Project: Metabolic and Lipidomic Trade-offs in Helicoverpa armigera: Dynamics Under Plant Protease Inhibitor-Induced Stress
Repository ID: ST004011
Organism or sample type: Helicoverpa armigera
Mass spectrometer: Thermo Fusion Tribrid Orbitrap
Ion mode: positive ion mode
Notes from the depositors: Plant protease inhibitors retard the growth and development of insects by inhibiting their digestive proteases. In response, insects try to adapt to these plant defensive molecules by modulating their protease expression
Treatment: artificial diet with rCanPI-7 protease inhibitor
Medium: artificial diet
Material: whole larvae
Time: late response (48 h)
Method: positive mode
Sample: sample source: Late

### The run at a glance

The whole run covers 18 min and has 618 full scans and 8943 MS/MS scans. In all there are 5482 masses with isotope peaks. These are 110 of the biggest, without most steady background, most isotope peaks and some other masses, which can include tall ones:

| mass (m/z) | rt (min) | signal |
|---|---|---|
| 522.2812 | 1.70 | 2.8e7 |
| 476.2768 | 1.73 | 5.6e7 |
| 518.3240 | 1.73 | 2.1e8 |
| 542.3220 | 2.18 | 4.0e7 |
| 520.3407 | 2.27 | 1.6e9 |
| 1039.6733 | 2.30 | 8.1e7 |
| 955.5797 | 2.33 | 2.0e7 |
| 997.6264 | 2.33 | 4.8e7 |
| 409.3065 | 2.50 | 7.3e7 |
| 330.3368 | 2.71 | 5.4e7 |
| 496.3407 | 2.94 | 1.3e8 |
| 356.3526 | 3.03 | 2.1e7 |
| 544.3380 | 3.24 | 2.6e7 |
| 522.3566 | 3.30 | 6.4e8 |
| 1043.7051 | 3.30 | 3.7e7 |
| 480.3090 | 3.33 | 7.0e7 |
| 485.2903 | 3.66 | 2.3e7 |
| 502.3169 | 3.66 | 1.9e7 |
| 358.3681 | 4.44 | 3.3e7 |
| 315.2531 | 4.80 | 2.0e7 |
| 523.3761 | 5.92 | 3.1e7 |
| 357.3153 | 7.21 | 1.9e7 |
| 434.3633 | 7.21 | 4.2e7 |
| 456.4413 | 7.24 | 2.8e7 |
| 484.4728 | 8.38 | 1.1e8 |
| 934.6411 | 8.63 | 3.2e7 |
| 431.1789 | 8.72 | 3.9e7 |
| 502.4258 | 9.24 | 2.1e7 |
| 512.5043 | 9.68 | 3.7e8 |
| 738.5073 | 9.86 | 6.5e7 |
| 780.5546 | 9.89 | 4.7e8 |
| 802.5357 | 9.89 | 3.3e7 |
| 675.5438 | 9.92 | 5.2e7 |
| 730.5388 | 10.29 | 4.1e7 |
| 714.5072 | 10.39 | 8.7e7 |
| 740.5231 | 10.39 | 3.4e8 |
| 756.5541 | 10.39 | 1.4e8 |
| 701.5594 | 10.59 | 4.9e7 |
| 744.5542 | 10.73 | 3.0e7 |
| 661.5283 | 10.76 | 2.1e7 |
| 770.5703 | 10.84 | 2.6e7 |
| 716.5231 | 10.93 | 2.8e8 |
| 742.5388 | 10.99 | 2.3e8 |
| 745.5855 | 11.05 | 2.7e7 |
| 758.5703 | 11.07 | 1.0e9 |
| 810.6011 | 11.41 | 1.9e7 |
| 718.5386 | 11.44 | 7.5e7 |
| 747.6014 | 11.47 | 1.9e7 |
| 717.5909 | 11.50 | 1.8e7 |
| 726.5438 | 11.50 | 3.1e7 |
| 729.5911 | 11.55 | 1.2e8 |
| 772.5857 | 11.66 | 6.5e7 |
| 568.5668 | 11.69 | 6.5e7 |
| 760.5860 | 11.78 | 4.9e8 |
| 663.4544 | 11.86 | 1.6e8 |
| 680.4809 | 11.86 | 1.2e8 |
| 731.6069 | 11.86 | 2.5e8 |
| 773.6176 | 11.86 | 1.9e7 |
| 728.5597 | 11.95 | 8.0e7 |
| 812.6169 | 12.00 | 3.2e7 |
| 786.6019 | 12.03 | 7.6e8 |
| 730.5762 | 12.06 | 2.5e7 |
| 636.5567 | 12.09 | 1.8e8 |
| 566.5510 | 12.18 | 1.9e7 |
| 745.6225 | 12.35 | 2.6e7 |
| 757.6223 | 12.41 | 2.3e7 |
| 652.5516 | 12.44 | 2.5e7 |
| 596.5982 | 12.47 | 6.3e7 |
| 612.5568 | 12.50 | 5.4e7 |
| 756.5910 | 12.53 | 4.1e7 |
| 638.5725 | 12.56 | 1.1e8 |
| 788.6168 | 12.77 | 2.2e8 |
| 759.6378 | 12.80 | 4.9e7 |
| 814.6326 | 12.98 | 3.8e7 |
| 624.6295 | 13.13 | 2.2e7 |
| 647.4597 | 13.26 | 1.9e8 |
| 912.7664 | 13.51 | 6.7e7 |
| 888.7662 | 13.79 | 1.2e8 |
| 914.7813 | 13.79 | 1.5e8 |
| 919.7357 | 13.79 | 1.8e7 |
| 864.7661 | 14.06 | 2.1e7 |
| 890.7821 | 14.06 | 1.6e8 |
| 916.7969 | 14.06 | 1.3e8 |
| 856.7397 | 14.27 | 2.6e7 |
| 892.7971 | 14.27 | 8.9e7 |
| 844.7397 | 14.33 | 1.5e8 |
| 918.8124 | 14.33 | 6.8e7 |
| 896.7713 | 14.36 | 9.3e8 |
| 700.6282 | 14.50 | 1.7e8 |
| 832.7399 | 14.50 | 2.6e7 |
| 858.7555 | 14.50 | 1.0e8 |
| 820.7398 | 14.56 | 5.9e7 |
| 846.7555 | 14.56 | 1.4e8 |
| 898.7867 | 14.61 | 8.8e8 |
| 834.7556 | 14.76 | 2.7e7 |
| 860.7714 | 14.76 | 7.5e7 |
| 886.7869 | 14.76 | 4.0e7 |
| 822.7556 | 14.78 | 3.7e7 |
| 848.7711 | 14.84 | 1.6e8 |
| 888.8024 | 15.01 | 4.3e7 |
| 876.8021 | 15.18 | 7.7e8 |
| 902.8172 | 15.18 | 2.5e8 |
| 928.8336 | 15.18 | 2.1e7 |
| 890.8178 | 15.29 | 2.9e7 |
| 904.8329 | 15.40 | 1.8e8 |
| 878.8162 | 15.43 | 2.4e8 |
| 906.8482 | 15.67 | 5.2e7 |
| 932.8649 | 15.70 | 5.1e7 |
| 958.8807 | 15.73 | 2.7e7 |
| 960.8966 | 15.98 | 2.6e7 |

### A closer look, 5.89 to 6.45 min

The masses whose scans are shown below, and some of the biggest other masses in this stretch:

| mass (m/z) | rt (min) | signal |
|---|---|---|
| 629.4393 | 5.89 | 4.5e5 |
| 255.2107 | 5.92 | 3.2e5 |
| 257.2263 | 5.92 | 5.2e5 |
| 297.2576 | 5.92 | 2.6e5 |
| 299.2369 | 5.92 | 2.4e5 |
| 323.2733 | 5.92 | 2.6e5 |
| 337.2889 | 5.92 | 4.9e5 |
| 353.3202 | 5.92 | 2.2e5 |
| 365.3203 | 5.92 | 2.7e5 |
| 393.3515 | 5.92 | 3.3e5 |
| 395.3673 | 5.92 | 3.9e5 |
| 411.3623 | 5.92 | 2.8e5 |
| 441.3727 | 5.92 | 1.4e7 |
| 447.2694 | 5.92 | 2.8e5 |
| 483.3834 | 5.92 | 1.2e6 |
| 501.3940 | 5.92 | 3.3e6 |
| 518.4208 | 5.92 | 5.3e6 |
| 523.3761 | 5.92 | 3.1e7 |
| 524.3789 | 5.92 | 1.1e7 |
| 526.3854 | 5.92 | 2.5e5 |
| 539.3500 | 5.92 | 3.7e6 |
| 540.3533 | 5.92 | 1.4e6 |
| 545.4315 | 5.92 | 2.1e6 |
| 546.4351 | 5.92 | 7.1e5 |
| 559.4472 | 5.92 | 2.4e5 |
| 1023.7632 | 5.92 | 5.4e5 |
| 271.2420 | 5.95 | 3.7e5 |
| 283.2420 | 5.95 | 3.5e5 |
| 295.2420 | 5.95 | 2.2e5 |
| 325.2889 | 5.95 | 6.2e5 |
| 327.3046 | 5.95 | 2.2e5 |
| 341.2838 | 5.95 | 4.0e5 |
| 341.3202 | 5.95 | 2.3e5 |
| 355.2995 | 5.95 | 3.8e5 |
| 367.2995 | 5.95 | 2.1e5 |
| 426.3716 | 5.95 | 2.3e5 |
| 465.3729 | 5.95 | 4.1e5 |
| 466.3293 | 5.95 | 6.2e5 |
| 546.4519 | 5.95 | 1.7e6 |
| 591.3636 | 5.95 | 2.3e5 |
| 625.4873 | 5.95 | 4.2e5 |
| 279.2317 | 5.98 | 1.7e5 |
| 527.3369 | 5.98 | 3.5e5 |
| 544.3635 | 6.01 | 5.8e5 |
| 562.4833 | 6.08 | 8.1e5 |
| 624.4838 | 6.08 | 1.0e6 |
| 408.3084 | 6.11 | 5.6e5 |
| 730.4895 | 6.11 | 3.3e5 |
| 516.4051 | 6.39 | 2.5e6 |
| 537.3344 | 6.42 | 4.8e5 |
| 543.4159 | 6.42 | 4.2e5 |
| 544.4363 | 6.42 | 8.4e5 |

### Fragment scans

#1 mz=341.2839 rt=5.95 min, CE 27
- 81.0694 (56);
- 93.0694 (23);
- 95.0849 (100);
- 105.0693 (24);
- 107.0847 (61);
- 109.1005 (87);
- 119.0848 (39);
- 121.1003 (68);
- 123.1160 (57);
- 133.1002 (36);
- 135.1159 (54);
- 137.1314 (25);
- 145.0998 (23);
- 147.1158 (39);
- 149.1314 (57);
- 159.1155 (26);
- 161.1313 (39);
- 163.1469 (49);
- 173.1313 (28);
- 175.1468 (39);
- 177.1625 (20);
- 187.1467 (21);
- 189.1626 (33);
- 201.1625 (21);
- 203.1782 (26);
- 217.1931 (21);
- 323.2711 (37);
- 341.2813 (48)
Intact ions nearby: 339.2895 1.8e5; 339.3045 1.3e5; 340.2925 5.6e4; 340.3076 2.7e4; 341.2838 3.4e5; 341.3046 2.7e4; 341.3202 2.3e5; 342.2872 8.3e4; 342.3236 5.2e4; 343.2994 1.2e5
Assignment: Composition C24H37O+; not identified further. (p = 0.99).
Peak assignments:
  341.2813 C24H37O+ precursor
  323.2711 C24H35+
  217.1931 C16H25+
  203.1782 C15H23+
  201.1625 C15H21+
  189.1626 C14H21+
  187.1467 C14H19+
  177.1625 C13H21+
  175.1468 C13H19+
  173.1313 C13H17+
  163.1469 C12H19+
  161.1313 C12H17+
  159.1155 C12H15+
  149.1314 C11H17+
  147.1158 C11H15+
  145.0998 C11H13+
  137.1314 C10H17+
  135.1159 C10H15+
  133.1002 C10H13+
  123.1160 C9H15+
  121.1003 C9H13+
  119.0848 C9H11+
  109.1005 C8H13+
  107.0847 C8H11+
  105.0693 C8H9+
  95.0849 C7H11+
  93.0694 C7H9+
  81.0694 C6H9+

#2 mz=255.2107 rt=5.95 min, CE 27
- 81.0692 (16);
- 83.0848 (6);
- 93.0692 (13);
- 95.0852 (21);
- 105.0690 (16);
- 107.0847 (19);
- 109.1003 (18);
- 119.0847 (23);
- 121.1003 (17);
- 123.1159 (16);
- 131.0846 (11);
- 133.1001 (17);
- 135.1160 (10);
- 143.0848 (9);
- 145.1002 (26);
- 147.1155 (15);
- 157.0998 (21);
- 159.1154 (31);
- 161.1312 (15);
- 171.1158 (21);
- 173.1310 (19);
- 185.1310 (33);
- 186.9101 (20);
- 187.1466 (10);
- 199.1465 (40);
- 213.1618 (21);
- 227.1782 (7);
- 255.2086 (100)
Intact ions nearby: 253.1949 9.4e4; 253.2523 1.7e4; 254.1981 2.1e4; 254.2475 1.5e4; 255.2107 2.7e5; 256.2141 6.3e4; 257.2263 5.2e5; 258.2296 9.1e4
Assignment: Composition C19H27+; not identified further. (p = 1.00).
Peak assignments:
  255.2086 C19H27+ precursor
  227.1782 C17H23+
  213.1618 C16H21+
  199.1465 C15H19+
  187.1466 C14H19+
  185.1310 C14H17+
  173.1310 C13H17+
  171.1158 C13H15+
  161.1312 C12H17+
  159.1154 C12H15+
  157.0998 C12H13+
  147.1155 C11H15+
  145.1002 C11H13+
  143.0848 C11H11+
  135.1160 C10H15+
  133.1001 C10H13+
  131.0846 C10H11+
  123.1159 C9H15+
  121.1003 C9H13+
  119.0847 C9H11+
  109.1003 C8H13+
  107.0847 C8H11+
  105.0690 C8H9+
  95.0852 C7H11+
  93.0692 C7H9+
  83.0848 C6H11+
  81.0692 C6H9+

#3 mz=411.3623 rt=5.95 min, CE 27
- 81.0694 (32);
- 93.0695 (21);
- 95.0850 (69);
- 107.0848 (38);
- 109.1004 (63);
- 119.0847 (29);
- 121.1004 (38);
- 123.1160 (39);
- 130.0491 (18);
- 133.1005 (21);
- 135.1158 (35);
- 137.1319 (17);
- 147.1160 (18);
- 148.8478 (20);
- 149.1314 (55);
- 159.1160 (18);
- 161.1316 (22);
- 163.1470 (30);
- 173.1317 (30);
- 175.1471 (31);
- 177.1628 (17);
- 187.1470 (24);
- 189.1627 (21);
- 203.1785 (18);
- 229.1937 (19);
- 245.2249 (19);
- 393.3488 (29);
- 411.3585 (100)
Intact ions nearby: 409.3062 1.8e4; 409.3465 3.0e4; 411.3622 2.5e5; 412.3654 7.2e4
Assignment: Composition C29H47O+; not identified further. (p = 1.00). Class: Prenol lipids.
Peak assignments:
  411.3585 C29H47O+ precursor
  393.3488 C29H45+
  245.2249 C18H29+
  229.1937 C17H25+
  203.1785 C15H23+
  189.1627 C14H21+
  187.1470 C14H19+
  177.1628 C13H21+
  175.1471 C13H19+
  173.1317 C13H17+
  163.1470 C12H19+
  161.1316 C12H17+
  159.1160 C12H15+
  149.1314 C11H17+
  147.1160 C11H15+
  137.1319 C10H17+
  135.1158 C10H15+
  133.1005 C10H13+
  123.1160 C9H15+
  121.1004 C9H13+
  119.0847 C9H11+
  109.1004 C8H13+
  107.0848 C8H11+
  95.0850 C7H11+
  93.0695 C7H9+
  81.0694 C6H9+

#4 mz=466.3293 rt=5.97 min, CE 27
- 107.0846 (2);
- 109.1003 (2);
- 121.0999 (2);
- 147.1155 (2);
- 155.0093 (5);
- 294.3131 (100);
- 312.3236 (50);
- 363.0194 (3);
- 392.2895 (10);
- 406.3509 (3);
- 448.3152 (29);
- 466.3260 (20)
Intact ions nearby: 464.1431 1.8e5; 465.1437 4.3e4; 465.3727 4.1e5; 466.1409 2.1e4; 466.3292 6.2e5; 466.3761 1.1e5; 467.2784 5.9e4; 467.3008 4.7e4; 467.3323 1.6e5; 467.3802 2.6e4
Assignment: C23H49NO6P+; most likely C23H48NO6P as [M+H]+. No structure assigned. (p = 0.97). Class: Glycerophospholipids.
Peak assignments:
  466.3260 C23H49NO6P+ precursor
  448.3152 C23H47NO5P+
  392.2895 C20H43NO4P+
  312.3236 C20H42NO+
  294.3131 C20H40N+
  155.0093 C3H8O5P+

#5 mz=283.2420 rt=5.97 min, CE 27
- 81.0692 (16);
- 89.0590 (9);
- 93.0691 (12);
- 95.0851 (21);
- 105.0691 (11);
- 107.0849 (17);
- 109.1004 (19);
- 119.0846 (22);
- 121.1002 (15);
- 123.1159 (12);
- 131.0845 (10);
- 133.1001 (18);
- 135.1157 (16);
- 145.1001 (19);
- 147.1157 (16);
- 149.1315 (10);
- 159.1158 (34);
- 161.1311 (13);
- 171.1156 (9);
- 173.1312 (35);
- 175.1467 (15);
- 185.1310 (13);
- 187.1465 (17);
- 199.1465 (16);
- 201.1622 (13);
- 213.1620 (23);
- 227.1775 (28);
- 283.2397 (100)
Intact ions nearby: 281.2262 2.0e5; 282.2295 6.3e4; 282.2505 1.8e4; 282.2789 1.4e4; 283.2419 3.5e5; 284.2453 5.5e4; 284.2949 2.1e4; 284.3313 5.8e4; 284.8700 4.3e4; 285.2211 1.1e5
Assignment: Composition C21H31+; not identified further. (p = 0.95).
Peak assignments:
  283.2397 C21H31+ precursor
  227.1775 C17H23+
  213.1620 C16H21+
  201.1622 C15H21+
  199.1465 C15H19+
  187.1465 C14H19+
  185.1310 C14H17+
  175.1467 C13H19+
  173.1312 C13H17+
  171.1156 C13H15+
  161.1311 C12H17+
  159.1158 C12H15+
  149.1315 C11H17+
  147.1157 C11H15+
  145.1001 C11H13+
  135.1157 C10H15+
  133.1001 C10H13+
  131.0845 C10H11+
  123.1159 C9H15+
  121.1002 C9H13+
  119.0846 C9H11+
  109.1004 C8H13+
  107.0849 C8H11+
  105.0691 C8H9+
  95.0851 C7H11+
  93.0691 C7H9+
  81.0692 C6H9+
Candidates for C21H34O2 [M+H-2H2O]+, with the chance of each:
  9% C=CC1CCC2C3C(O)CC4CC(O)CCC4(C)C3CCC12C
  9% C=CC1CCC2C3CCC4CC(O)CCC4(C)C3CC(O)C12C
  82% other

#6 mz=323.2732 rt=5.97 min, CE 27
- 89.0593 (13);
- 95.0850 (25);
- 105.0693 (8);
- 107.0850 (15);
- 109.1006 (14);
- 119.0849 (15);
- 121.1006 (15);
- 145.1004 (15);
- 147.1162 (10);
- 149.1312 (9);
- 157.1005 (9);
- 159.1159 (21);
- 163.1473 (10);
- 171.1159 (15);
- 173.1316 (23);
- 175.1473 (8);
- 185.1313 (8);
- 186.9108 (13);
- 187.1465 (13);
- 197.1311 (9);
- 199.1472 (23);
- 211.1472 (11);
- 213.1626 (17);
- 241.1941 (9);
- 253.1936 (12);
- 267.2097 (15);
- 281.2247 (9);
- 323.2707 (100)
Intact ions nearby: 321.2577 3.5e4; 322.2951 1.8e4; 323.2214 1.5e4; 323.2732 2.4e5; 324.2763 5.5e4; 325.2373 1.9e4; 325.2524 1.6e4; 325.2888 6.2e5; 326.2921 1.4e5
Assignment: Composition C24H35+; not identified further. (p = 0.94).
Peak assignments:
  323.2707 C24H35+ precursor
  281.2247 C21H29+
  267.2097 C20H27+
  253.1936 C19H25+
  241.1941 C18H25+
  213.1626 C16H21+
  211.1472 C16H19+
  199.1472 C15H19+
  197.1311 C15H17+
  187.1465 C14H19+
  185.1313 C14H17+
  175.1473 C13H19+
  173.1316 C13H17+
  171.1159 C13H15+
  163.1473 C12H19+
  159.1159 C12H15+
  157.1005 C12H13+
  149.1312 C11H17+
  147.1162 C11H15+
  145.1004 C11H13+
  121.1006 C9H13+
  119.0849 C9H11+
  109.1006 C8H13+
  107.0850 C8H11+
  105.0693 C8H9+
  95.0850 C7H11+

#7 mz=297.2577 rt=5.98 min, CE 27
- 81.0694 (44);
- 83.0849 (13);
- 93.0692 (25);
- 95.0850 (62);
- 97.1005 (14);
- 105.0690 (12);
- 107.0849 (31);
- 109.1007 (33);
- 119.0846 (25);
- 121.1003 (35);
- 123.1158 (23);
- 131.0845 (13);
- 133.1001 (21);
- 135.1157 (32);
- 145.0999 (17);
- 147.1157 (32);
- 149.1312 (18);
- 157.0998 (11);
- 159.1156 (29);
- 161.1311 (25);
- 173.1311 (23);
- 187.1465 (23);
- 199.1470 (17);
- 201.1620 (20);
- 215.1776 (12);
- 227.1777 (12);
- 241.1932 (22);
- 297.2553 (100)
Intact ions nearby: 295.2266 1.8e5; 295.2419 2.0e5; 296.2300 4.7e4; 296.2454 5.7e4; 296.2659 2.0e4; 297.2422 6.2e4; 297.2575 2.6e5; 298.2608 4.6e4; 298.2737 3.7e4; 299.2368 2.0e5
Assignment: Composition C22H33+; not identified further. (p = 0.92).
Peak assignments:
  297.2553 C22H33+ precursor
  241.1932 C18H25+
  227.1777 C17H23+
  215.1776 C16H23+
  201.1620 C15H21+
  199.1470 C15H19+
  187.1465 C14H19+
  173.1311 C13H17+
  161.1311 C12H17+
  159.1156 C12H15+
  157.0998 C12H13+
  149.1312 C11H17+
  147.1157 C11H15+
  145.0999 C11H13+
  135.1157 C10H15+
  133.1001 C10H13+
  131.0845 C10H11+
  123.1158 C9H15+
  121.1003 C9H13+
  119.0846 C9H11+
  109.1007 C8H13+
  107.0849 C8H11+
  105.0690 C8H9+
  97.1005 C7H13+
  95.0850 C7H11+
  93.0692 C7H9+
  83.0849 C6H11+
  81.0694 C6H9+

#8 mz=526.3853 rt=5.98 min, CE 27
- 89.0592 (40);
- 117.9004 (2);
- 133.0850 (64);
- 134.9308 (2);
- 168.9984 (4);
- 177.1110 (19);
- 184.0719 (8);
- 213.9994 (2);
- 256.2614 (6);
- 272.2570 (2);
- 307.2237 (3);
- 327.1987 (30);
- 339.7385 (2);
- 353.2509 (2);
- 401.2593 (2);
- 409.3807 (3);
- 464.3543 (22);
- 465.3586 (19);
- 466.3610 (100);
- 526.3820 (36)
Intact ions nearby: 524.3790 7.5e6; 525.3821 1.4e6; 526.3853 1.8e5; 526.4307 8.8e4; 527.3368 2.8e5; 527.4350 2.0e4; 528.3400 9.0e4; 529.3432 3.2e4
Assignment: Tentative formulas, best first: C28H52N3O6+, score 0.18. Precursor loses C2H4O2 to 466.3610. By mass alone: 133.0850 C6H13O3+, 89.0592 C4H9O2+.

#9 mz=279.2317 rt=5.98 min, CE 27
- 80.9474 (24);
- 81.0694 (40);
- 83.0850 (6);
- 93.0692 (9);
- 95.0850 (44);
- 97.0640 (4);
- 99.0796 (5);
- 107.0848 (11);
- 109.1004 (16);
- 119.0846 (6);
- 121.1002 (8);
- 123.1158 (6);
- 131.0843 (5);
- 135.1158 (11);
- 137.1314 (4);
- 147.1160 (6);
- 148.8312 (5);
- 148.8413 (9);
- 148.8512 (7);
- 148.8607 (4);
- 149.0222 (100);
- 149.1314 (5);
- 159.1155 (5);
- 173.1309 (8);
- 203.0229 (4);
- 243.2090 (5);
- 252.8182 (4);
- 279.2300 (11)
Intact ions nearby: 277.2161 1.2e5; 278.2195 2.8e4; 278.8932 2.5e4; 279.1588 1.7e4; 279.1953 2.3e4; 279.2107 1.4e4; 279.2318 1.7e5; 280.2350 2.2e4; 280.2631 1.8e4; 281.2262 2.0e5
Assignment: Composition C18H31O2+; not identified further.

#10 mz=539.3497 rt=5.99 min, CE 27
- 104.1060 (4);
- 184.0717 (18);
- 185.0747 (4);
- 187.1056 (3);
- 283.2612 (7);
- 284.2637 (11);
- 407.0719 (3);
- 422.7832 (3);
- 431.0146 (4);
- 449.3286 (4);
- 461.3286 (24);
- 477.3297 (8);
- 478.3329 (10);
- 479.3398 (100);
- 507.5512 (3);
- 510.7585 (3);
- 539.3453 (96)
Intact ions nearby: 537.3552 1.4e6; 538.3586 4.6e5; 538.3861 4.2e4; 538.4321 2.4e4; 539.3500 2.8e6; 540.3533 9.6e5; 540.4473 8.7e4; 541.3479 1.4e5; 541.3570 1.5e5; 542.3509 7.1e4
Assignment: Composition C32H52KO4+; not identified further. This ion alone may not settle the call. Much of the strong signal is not assigned to this ion.

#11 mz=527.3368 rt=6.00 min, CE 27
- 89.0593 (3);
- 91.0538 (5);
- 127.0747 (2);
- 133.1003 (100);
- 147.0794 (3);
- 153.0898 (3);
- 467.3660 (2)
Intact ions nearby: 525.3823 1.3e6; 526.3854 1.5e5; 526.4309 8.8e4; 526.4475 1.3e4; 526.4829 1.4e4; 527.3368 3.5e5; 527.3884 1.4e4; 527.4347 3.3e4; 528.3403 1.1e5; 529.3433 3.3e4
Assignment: C32H47O6+; most likely C32H46O6 as [M+H]+. No structure assigned. (p = 0.78).
Peak assignments:
  133.1003 C10H13+
  91.0538 C7H7+

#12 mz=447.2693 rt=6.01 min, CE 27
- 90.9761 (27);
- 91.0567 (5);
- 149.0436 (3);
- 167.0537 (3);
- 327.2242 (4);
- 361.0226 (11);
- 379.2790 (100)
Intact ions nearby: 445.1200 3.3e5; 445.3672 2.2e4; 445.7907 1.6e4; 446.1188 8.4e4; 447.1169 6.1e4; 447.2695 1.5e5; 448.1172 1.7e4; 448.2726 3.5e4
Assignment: Tentative formulas, best first: C21H39N2O8+, score 0.09.

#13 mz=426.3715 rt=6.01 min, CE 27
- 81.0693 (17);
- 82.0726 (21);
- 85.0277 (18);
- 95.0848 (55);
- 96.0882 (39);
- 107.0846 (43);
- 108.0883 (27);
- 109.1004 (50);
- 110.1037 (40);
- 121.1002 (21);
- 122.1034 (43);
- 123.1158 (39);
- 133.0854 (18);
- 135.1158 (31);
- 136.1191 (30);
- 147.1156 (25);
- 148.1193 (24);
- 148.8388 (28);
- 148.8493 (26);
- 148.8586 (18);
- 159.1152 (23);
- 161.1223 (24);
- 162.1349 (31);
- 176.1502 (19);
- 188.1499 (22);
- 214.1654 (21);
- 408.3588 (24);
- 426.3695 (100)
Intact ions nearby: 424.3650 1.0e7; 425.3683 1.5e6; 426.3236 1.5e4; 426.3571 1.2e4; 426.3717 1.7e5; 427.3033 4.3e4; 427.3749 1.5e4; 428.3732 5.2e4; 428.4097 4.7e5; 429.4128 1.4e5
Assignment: Precursor loses H2O to 408.3588. By mass alone: 159.1152 C12H15+, 147.1156 C11H15+, 135.1158 C10H15+, 133.0854 C6H13O3+, 123.1158 C9H15+, 121.1002 C9H13+, 109.1004 C8H13+, 107.0846 C8H11+, 95.0848 C7H11+, 85.0277 C4H5O2+, 81.0693 C6H9+.

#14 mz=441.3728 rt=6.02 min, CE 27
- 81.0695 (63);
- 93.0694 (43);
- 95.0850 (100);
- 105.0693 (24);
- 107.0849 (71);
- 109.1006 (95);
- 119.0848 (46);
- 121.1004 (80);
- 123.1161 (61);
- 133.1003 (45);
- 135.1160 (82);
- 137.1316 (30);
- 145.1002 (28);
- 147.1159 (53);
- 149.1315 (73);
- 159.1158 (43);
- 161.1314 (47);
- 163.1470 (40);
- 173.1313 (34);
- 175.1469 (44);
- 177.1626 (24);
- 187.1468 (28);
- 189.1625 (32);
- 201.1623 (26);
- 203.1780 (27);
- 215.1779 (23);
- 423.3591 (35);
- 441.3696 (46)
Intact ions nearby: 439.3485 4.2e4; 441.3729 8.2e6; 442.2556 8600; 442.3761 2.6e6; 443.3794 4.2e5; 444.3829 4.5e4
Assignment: Composition C30H49O2+; not identified further. (p = 1.00). Class: Prenol lipids.
Peak assignments:
  441.3696 C30H49O2+ precursor
  423.3591 C30H47O+
  215.1779 C16H23+
  203.1780 C15H23+
  201.1623 C15H21+
  189.1625 C14H21+
  187.1468 C14H19+
  177.1626 C13H21+
  175.1469 C13H19+
  173.1313 C13H17+
  163.1470 C12H19+
  161.1314 C12H17+
  159.1158 C12H15+
  149.1315 C11H17+
  147.1159 C11H15+
  145.1002 C11H13+
  137.1316 C10H17+
  135.1160 C10H15+
  133.1003 C10H13+
  123.1161 C9H15+
  121.1004 C9H13+
  119.0848 C9H11+
  109.1006 C8H13+
  107.0849 C8H11+
  105.0693 C8H9+
  95.0850 C7H11+
  93.0694 C7H9+
  81.0695 C6H9+
Candidates for C30H48O2 [M+H]+, with the chance of each:
  8% allobetulone, CC1(C)CCC23CCC4(C)C(CCC5C6(C)CCC(=O)C(C)(C)C6CCC54C)C2C1OC3
  4% Betulinaldehyde, C=C(C)C1CCC2(C=O)CCC3(C)C(CCC4C5(C)CCC(O)C(C)(C)C5CCC43C)C12
  4% CC1(C)CCC23CCC4(C)C(CCC5C6(C)C(=O)CCC(C)(C)C6CCC54C)C2C1OC3
  3% C=C(C=O)C1CCC2(C)CCC3(C)C(CCC4C5(C)CCC(O)C(C)(C)C5CCC43C)C12
  81% other

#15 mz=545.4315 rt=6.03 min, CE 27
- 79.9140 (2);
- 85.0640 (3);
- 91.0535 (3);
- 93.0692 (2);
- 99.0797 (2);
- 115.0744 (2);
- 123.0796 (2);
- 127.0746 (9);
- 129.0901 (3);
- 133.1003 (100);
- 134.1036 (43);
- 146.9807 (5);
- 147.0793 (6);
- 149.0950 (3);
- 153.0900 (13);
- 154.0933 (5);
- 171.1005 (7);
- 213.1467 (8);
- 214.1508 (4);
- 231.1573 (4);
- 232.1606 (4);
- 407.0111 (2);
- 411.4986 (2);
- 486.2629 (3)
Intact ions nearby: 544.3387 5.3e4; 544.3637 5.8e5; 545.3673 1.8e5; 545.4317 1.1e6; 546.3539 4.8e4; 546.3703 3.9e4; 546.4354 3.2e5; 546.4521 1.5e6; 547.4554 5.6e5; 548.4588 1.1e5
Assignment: Tentative formulas, best first: C33H57N2O4+, score 0.80. Under C33H57N2O4+: fragment formulas: 231.1573 C12H23O4+, 213.1467 C12H21O3+, 171.1005 C9H15O3+, 153.0900 C9H13O2+, 147.0793 C10H11O+, 133.1003 C10H13+, 127.0746 C7H11O2+.

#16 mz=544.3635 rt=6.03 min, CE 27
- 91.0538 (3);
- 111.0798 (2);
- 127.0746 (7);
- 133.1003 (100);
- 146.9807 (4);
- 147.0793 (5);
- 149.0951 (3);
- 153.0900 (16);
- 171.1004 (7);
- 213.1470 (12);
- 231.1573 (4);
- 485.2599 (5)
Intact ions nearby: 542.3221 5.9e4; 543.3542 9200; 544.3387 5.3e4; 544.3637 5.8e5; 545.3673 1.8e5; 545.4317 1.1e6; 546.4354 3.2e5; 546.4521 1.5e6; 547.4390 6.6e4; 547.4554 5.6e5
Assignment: Appears at about the same time as scan 11, and the two masses fit one molecule, C32H46O6, as [M+H]+ there and [M+NH4]+ here. That would make the ion C32H50NO6+.
Peak assignments:
  231.1573 C12H23O4+
  213.1470 C12H21O3+
  171.1004 C9H15O3+
  153.0900 C9H13O2+
  147.0793 C10H11O+
  133.1003 C10H13+
  127.0746 C7H11O2+

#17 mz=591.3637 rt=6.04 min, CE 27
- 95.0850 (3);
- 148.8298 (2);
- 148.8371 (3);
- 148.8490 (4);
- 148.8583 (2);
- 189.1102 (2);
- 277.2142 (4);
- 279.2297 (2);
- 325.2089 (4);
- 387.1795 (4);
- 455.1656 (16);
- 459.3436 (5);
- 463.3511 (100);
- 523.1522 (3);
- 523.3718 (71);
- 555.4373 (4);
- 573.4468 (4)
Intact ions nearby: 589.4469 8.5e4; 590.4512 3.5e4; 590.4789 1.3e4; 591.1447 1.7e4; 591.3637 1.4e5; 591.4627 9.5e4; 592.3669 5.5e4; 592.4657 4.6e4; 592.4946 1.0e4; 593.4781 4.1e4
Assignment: Tentative formulas, best first: C32H51N2O8+, score 0.37.

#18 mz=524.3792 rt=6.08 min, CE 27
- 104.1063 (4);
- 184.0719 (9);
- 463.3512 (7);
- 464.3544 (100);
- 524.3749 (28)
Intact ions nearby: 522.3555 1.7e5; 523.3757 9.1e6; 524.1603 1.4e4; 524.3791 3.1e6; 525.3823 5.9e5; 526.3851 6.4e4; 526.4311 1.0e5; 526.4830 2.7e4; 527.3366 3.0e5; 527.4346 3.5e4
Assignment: Composition C32H52NaO4+; not identified further. What was isolated is the M+1 isotope of that ion.

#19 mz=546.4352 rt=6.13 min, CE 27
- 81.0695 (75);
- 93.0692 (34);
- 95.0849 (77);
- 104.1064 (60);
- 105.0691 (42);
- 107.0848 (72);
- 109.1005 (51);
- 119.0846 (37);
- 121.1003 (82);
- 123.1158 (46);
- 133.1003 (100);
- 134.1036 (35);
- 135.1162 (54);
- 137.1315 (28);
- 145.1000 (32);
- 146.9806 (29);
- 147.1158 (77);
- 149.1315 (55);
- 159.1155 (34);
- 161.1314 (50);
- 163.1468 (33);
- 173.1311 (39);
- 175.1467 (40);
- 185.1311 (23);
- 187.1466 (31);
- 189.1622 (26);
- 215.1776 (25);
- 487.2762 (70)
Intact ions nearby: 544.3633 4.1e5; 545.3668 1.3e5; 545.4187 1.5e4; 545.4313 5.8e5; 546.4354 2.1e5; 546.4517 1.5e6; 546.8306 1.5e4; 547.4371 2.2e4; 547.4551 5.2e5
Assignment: Tentative formulas, best first: C30H60NO7+, score 0.50. Under C30H60NO7+: fragments: 215.1776 C16H23+, 189.1622 C14H21+, 187.1466 C14H19+, 185.1311 C14H17+, 175.1467 C13H19+, 173.1311 C13H17+, 163.1468 C12H19+, 161.1314 C12H17+, 159.1155 C12H15+, 149.1315 C11H17+, 147.1158 C11H15+, 145.1000 C11H13+, 137.1315 C10H17+, 135.1162 C10H15+, 133.1003 C10H13+, 123.1158 C9H15+, 121.1003 C9H13+, 119.0846 C9H11+, 109.1005 C8H13+, 107.0848 C8H11+, 105.0691 C8H9+, 95.0849 C7H11+, 93.0692 C7H9+, 81.0695 C6H9+. The spectrum may be mixed.

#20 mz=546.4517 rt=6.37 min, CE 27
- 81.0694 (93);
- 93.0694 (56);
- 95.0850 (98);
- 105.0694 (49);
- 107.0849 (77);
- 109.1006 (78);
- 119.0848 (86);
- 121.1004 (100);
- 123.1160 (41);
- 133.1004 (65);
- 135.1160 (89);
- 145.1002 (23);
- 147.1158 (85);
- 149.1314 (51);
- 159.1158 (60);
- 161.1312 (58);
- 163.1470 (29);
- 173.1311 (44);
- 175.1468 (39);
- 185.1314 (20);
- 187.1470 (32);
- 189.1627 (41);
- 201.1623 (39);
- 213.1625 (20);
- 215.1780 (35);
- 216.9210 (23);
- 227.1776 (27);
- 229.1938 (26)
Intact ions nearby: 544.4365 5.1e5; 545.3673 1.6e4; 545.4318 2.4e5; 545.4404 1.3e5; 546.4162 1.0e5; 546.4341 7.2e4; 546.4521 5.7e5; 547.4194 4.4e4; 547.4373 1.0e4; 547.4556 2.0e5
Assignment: Level 4: C34H60NO4+.
Peak assignments:
  229.1938 C17H25+
  227.1776 C17H23+
  215.1780 C16H23+
  213.1625 C16H21+
  201.1623 C15H21+
  189.1627 C14H21+
  187.1470 C14H19+
  185.1314 C14H17+
  175.1468 C13H19+
  173.1311 C13H17+
  163.1470 C12H19+
  161.1312 C12H17+
  159.1158 C12H15+
  149.1314 C11H17+
  147.1158 C11H15+
  145.1002 C11H13+
  135.1160 C10H15+
  133.1004 C10H13+
  123.1160 C9H15+
  121.1004 C9H13+
  119.0848 C9H11+
  109.1006 C8H13+
  107.0849 C8H11+
  105.0694 C8H9+
  95.0850 C7H11+
  93.0694 C7H9+
  81.0694 C6H9+

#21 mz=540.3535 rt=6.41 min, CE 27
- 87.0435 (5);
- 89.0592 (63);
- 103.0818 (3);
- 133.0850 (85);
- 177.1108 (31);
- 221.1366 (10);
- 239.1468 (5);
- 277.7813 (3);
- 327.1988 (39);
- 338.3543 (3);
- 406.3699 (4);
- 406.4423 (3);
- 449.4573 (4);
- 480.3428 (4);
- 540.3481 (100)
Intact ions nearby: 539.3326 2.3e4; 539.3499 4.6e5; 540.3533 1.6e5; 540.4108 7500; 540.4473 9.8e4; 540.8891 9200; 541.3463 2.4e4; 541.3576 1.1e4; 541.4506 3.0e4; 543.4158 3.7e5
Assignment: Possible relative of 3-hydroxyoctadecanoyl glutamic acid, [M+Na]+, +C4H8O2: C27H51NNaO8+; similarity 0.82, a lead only. Tentative formulas, best first: C29H50NO8+, score 0.86. Under C29H50NO8+: fragments: 327.1988 C14H31O8+, 239.1468 C10H23O6+, 87.0435 C4H7O2+.

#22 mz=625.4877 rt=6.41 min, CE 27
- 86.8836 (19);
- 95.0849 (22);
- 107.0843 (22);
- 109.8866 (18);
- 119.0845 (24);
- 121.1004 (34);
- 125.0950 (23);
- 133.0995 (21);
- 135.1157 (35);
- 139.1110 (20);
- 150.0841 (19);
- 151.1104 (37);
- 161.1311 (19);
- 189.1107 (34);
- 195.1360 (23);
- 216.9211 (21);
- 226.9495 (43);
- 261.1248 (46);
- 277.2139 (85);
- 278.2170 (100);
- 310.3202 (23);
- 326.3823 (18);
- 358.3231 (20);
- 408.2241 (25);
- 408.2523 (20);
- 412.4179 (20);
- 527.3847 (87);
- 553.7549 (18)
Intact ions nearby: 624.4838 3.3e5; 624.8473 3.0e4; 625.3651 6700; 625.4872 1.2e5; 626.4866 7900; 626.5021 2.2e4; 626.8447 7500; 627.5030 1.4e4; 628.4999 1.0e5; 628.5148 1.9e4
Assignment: By mass alone: 161.1311 C12H17+, 139.1110 C9H15O+, 135.1157 C10H15+, 125.0950 C8H13O+, 121.1004 C9H13+, 119.0845 C9H11+, 107.0843 C8H11+, 95.0849 C7H11+.

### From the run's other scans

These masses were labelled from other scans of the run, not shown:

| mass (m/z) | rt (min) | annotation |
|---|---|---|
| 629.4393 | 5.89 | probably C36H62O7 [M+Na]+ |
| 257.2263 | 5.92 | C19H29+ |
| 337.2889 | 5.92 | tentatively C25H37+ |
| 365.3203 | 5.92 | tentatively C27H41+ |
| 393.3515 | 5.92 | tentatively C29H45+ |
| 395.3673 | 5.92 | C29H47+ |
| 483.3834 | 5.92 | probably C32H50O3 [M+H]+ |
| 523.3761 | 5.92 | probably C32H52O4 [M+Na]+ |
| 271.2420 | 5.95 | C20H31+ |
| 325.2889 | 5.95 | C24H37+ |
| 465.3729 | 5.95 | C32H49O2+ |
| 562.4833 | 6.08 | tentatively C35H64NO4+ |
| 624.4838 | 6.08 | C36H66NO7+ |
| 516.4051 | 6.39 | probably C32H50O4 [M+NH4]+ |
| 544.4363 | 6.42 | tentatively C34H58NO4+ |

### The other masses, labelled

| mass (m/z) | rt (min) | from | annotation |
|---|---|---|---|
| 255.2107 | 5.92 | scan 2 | C19H27+ |
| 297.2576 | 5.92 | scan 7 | C22H33+ |
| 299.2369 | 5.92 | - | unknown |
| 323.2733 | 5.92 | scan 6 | C24H35+ |
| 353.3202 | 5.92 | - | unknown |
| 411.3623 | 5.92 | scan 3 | C29H47O+ |
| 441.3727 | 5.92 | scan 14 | C30H49O2+ |
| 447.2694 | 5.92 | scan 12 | unknown |
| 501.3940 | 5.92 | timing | probably [M+H]+ of the molecule that gives 523.3761 (C32H52O4) |
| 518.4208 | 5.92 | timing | probably [M+NH4]+ of the molecule that gives 523.3761 (C32H52O4) |
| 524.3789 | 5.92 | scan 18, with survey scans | probably an isotope peak of 523.3761 |
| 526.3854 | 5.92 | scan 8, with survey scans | probably an isotope peak of 523.3761 |
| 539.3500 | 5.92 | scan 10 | probably C32H52KO4+ (the spectrum may be mixed) |
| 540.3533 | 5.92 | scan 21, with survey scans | probably an isotope peak of 537.3553 |
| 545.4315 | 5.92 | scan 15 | unknown |
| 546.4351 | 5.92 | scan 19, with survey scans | probably an isotope peak of 545.4315 |
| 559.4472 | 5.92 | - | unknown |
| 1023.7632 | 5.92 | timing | probably [2M+Na]+ of the molecule that gives 523.3761 (C32H52O4) |
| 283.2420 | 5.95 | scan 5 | C21H31+ |
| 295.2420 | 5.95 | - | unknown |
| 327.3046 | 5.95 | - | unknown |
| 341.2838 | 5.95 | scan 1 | C24H37O+ |
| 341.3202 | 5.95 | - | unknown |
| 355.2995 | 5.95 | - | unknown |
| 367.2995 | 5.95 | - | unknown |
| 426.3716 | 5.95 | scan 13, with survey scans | probably an isotope peak of 423.3623 |
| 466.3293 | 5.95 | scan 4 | probably C23H48NO6P [M+H]+ |
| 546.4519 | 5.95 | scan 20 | C34H60NO4+ |
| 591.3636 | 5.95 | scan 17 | unknown |
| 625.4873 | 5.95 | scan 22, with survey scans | probably an isotope peak of 624.4838 |
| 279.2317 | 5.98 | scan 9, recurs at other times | probably C18H31O2+ (perhaps background, or a peak's tail) |
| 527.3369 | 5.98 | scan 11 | probably C32H46O6 [M+H]+ |
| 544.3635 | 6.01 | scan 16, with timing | probably [M+NH4]+ of the molecule that gives 527.3369 (C32H46O6) |
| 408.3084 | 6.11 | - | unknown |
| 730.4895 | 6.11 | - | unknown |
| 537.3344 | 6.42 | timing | probably [M+K]+ of the molecule that gives 516.4051 (C32H50O4) |
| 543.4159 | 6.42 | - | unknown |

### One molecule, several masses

- At 5.92 min, 4 masses probably come from one molecule, C32H52O4: 523.3761 [M+Na]+, 501.3940 [M+H]+, 518.4208 [M+NH4]+ and 1023.7632 [2M+Na]+.
- At 5.98 min, 2 masses probably come from one molecule, C32H46O6: 527.3369 [M+H]+ and 544.3635 [M+NH4]+.
- At 6.39 min, 2 masses probably come from one molecule, C32H50O4: 516.4051 [M+NH4]+ and 537.3344 [M+K]+.